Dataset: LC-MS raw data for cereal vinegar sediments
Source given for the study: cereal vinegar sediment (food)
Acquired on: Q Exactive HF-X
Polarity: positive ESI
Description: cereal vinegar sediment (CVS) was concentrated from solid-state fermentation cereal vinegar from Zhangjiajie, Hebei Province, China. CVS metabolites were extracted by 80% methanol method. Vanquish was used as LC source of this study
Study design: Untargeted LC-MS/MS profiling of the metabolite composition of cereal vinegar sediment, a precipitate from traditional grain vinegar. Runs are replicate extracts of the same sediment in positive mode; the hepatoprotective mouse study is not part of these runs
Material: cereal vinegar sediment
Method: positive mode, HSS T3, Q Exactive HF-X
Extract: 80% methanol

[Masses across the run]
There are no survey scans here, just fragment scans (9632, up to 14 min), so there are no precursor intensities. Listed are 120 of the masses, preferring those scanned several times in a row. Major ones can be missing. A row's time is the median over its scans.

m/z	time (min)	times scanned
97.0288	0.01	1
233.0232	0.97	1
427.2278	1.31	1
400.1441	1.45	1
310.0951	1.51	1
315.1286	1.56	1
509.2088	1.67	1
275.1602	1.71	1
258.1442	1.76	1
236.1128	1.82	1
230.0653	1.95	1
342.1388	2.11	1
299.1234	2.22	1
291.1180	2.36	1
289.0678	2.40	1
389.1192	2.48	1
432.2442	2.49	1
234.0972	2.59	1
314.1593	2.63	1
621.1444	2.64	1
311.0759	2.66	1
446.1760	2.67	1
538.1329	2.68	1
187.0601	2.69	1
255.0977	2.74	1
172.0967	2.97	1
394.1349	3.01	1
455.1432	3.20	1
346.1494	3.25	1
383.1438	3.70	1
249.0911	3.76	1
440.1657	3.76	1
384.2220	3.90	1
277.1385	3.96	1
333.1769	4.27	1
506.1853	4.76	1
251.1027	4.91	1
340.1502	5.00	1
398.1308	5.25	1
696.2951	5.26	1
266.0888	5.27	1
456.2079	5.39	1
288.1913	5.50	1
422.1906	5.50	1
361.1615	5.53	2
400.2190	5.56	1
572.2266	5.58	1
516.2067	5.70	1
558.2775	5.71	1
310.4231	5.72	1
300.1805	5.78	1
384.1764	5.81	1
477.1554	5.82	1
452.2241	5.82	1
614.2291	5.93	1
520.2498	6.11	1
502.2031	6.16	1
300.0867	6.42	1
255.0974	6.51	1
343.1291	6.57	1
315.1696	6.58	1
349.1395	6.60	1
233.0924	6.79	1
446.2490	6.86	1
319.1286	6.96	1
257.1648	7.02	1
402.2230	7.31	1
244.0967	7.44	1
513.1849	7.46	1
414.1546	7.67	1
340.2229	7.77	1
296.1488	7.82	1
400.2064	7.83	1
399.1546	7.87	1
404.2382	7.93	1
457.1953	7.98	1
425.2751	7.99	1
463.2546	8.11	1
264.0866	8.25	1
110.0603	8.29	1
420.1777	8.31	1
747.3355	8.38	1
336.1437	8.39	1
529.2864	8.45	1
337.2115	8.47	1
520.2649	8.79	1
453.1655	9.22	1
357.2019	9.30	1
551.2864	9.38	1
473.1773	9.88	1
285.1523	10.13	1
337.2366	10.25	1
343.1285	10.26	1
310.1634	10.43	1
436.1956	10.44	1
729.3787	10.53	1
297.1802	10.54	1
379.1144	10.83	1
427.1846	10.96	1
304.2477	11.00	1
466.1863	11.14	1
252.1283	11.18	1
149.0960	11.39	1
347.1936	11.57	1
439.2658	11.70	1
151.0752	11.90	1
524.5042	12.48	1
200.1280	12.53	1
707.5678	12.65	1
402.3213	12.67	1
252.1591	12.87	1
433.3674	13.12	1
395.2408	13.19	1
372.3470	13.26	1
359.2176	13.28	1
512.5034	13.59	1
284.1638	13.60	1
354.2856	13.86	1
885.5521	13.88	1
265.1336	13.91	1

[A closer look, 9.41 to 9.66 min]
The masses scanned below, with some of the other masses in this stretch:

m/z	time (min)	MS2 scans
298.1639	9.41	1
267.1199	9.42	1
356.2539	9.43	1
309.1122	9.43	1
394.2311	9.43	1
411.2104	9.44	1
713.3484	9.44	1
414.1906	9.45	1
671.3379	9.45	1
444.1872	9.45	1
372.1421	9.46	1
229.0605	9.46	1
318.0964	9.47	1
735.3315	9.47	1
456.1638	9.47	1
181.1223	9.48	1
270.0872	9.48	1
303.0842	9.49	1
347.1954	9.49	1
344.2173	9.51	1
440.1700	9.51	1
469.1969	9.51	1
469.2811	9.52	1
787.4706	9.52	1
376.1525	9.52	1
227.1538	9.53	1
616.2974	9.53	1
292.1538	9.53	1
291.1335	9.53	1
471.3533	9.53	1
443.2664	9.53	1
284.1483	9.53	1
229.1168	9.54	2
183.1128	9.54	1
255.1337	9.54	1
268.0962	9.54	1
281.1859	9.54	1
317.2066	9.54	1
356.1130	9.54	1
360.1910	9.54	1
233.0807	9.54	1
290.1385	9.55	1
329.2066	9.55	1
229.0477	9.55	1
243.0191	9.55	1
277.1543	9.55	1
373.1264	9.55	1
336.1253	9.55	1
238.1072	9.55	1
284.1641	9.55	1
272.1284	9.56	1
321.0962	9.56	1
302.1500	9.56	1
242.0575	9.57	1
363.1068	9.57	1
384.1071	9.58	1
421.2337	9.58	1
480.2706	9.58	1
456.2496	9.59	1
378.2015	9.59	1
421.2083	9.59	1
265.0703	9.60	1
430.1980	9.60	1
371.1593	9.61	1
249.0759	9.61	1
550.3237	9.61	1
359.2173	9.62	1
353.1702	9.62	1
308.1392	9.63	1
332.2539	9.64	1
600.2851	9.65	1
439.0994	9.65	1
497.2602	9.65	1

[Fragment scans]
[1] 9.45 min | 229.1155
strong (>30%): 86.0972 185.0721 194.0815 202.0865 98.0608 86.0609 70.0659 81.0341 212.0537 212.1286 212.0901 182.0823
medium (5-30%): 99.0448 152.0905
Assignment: Neutral losses: NH3 to 212.0901. Fragments with one fitting formula: 86.0972 C5H12N+, 86.0609 C4H8NO+, 70.0659 C4H8N+. No confident formula. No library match.

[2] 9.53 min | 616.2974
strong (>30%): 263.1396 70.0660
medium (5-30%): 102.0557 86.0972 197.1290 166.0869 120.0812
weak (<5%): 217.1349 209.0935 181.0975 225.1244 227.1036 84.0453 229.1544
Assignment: Assigned product ions: 263.1396 C14H19N2O3+, 102.0557 C4H8NO2+, 70.0660 C4H8N+. Tentative composition C30H42N5O9+.

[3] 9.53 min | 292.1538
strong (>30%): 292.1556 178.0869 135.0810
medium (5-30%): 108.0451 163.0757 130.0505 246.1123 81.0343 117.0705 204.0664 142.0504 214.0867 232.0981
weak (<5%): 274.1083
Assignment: Ion formula C16H22NO4+; adduct and structure open.

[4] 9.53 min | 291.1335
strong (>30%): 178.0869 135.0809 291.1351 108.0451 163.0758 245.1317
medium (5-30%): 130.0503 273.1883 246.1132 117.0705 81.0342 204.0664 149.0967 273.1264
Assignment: Ion formula C15H19N2O4+; adduct and structure open.

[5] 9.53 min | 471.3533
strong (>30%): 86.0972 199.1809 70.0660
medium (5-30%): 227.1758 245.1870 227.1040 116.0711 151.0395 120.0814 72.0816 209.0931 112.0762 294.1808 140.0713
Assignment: Assigned product ions: 245.1870 C12H25N2O3+, 227.1758 C12H23N2O2+, 227.1040 C10H15N2O4+, 199.1809 C11H23N2O+, 86.0972 C5H12N+, 70.0660 C4H8N+. C24H47N4O5+; most likely C24H46N4O5 as [M+H]+. No structure assigned.

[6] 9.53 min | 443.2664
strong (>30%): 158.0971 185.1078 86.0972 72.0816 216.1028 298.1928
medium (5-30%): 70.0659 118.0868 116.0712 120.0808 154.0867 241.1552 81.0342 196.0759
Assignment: Fragments with one fitting formula: 158.0971 C11H12N+, 118.0868 C5H12NO2+, 86.0972 C5H12N+, 72.0816 C4H10N+, 70.0659 C4H8N+. No confident formula. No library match.

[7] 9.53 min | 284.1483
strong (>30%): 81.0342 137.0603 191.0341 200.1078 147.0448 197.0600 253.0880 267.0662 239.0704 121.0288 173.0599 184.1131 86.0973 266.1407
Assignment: Fragments with one fitting formula: 137.0603 C8H9O2+, 86.0973 C5H12N+, 81.0342 C5H5O+. No confident formula. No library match.

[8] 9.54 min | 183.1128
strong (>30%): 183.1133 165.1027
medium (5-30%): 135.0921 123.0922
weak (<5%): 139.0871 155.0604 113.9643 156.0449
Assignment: Peaks explained: 165.1027 C9H13N2O+, 139.0871 C7H11N2O+, 135.0921 C8H11N2+, 123.0922 C7H11N2+. Ion formula C9H15N2O2+; adduct and structure open.

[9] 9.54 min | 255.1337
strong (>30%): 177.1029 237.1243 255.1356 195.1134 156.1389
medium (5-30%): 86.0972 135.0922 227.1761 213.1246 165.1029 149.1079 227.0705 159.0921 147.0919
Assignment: Assigned ions: 237.1243 C12H17N2O3+, 195.1134 C10H15N2O2+, 177.1029 C10H13N2O+, 156.1389 C9H18NO+, 135.0922 C8H11N2+, 86.0972 C5H12N+. Ion formula C12H19N2O4+; adduct and structure open.

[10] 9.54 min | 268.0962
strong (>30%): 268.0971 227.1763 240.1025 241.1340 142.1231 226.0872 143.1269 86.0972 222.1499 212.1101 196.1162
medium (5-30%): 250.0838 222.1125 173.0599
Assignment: Neutral losses: CO to 240.1025, C2H2O to 226.0872. Tentative composition C16H14NO3+. The call may need more than this one scan.

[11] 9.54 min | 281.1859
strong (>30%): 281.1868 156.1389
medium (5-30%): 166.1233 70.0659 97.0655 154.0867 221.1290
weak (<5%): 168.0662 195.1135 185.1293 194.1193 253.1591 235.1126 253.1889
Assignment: Ion formula C15H25N2O3+; adduct and structure open. Likely class: Carboxylic acids and derivatives.

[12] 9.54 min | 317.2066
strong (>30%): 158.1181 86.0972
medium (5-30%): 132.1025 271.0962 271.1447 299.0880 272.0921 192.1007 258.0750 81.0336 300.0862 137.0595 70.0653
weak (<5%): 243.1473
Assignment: C15H29N2O5+; most likely C15H28N2O5 as [M+H]+. No structure assigned. Likely class: Carboxylic acids and derivatives.

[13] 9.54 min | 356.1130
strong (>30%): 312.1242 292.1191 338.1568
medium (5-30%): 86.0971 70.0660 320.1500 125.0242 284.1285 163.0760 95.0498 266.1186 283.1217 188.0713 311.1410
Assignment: Neutral losses: CO2 to 312.1242. Tentative composition C19H18NO6+.

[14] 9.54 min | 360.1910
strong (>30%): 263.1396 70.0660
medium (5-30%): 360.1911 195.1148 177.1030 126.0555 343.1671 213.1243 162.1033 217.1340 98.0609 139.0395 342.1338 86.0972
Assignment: Neutral losses: NH3 to 343.1671. Tentatively Pro-Pro-Phe, O=C(O)C(Cc1ccccc1)NC(=O)C1CCCN1C(=O)C1CCCN1 or a related isomer (C19H25N3O4, [M+H]+). Likely class: Polypeptides.
Ranked candidates for C19H25N3O4 [M+H]+:
- Pro-Pro-Phe, O=C(O)C(Cc1ccccc1)NC(=O)C1CCCN1C(=O)C1CCCN1 23%
- not listed 77%

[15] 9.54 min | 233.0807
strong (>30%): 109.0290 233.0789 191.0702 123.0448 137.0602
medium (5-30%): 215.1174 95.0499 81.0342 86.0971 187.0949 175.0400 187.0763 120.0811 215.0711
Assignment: Neutral losses: C2H2O to 191.0702. Fragments with one fitting formula: 123.0448 C7H7O2+, 109.0290 C6H5O2+, 95.0499 C6H7O+, 86.0971 C5H12N+, 81.0342 C5H5O+. No confident formula. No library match.

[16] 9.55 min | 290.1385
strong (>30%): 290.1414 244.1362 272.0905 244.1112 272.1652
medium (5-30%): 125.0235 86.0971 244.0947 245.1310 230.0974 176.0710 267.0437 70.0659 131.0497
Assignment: Ion formula C16H20NO4+; adduct and structure open.

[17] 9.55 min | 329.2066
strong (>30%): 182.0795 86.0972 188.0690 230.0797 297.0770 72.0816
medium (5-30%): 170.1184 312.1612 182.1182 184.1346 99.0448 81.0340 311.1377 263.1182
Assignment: C16H29N2O5+; most likely C16H28N2O5 as [M+H]+. No structure assigned.

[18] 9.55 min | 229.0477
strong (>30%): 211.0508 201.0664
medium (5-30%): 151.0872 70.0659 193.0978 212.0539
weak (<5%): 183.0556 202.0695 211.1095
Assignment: Tentative composition C11H10NaO4+. This ion alone may not settle the call.

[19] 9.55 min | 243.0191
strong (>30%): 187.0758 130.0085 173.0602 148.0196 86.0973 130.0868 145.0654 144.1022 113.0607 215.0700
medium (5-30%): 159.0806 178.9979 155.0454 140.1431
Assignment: Fragments with one fitting formula: 155.0454 C6H7N2O3+. No confident formula. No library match.

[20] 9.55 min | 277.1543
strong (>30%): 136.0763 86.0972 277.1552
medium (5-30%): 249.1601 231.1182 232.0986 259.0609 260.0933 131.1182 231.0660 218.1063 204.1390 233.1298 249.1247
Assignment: Ion formula C15H21N2O3+; adduct and structure open. Likely class: Carboxylic acids and derivatives.

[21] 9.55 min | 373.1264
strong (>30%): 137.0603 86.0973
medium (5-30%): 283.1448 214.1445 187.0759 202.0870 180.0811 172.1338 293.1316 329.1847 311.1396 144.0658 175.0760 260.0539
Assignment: Fragments with one fitting formula: 172.1338 C9H18NO2+, 144.0658 C6H10NO3+, 86.0973 C5H12N+. No confident formula. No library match.

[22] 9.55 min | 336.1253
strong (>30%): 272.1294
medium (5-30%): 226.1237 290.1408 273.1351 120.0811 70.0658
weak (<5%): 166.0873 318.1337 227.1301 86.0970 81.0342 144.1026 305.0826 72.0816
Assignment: Fragments with one fitting formula: 120.0811 C8H10N+, 70.0658 C4H8N+. Formula candidates: C17H22NO4S+, score 0.30. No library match.

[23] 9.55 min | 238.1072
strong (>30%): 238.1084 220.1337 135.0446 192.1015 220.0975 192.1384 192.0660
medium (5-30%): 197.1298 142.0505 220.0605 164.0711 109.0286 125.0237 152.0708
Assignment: Neutral losses: H2O to 220.0975, C2H6O to 192.0660. Tentative composition C12H16NO4+.

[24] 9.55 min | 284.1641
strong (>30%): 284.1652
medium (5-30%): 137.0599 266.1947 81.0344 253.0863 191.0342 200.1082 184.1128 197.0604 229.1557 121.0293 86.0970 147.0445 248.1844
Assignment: Fragments with one fitting formula: 86.0970 C5H12N+, 81.0344 C5H5O+. No confident formula. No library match.

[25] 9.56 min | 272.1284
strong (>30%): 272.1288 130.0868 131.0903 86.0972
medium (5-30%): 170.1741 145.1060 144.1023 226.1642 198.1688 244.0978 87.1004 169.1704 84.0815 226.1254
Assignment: Neutral losses: C2H4 to 244.0978. Tentative composition C16H18NO3+. This ion alone may not settle the call.

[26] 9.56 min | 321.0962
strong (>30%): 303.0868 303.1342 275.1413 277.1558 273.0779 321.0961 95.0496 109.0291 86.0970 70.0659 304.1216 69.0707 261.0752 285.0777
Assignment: Neutral losses: H2O to 303.0868, 2 H2O to 285.0777. Fragments with one fitting formula: 109.0291 C6H5O2+, 95.0496 C6H7O+, 86.0970 C5H12N+, 70.0659 C4H8N+. No confident formula. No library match.

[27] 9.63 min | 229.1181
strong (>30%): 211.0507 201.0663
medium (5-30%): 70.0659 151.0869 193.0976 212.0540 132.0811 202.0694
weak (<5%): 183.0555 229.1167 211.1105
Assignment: Ion formula C10H17N2O4+; adduct and structure open. This scan alone may not settle the call.

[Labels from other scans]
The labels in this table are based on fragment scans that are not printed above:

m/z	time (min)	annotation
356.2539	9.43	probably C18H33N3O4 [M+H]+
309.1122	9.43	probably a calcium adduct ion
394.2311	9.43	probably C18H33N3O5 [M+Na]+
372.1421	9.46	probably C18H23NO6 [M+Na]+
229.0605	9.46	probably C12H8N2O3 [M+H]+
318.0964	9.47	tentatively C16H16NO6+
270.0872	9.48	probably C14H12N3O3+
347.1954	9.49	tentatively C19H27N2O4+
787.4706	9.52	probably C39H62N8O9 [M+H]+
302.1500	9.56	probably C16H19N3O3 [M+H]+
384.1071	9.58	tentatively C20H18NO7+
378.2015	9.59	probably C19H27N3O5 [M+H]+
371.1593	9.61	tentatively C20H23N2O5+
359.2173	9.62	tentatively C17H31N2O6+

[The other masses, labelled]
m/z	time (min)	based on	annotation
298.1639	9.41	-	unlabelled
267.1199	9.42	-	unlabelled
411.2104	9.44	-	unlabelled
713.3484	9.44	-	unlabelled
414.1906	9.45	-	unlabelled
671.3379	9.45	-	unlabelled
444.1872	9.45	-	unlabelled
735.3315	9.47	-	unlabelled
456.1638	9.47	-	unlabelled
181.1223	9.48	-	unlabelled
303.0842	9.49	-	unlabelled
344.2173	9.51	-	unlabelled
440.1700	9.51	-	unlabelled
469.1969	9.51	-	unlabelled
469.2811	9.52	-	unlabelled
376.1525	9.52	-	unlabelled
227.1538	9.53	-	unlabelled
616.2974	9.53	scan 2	tentatively C30H42N5O9+
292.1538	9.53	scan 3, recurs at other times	C16H22NO4+ (perhaps background, or a peak's tail)
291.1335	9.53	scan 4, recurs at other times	C15H19N2O4+ (perhaps background, or a peak's tail)
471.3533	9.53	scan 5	probably C24H46N4O5 [M+H]+
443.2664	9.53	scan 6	unlabelled
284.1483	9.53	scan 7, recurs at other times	unlabelled (perhaps background, or a peak's tail)
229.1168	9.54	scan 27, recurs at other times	probably C10H17N2O4+ (perhaps background, or a peak's tail)
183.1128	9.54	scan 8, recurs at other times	C9H15N2O2+ (perhaps background, or a peak's tail)
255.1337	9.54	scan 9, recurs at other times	C12H19N2O4+ (perhaps background, or a peak's tail)
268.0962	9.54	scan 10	tentatively C16H14NO3+
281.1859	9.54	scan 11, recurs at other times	C15H25N2O3+ (perhaps background, or a peak's tail)
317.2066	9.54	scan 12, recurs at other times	probably C15H28N2O5 [M+H]+ (perhaps background, or a peak's tail)
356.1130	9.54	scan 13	tentatively C19H18NO6+
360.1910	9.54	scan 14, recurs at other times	tentatively Pro-Pro-Phe or an isomer, C19H25N3O4 [M+H]+ (perhaps background, or a peak's tail)
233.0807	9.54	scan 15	unlabelled
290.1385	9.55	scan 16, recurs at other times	probably C16H20NO4+ (perhaps background, or a peak's tail)
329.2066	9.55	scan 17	probably C16H28N2O5 [M+H]+
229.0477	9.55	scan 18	tentatively C11H10NaO4+
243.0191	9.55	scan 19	unlabelled
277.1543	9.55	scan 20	C15H21N2O3+
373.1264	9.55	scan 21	unlabelled
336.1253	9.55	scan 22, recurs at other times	unlabelled (perhaps background, or a peak's tail)
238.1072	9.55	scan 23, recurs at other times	tentatively C12H16NO4+ (perhaps background, or a peak's tail)
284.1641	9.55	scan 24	unlabelled
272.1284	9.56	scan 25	tentatively C16H18NO3+
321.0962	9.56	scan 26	unlabelled
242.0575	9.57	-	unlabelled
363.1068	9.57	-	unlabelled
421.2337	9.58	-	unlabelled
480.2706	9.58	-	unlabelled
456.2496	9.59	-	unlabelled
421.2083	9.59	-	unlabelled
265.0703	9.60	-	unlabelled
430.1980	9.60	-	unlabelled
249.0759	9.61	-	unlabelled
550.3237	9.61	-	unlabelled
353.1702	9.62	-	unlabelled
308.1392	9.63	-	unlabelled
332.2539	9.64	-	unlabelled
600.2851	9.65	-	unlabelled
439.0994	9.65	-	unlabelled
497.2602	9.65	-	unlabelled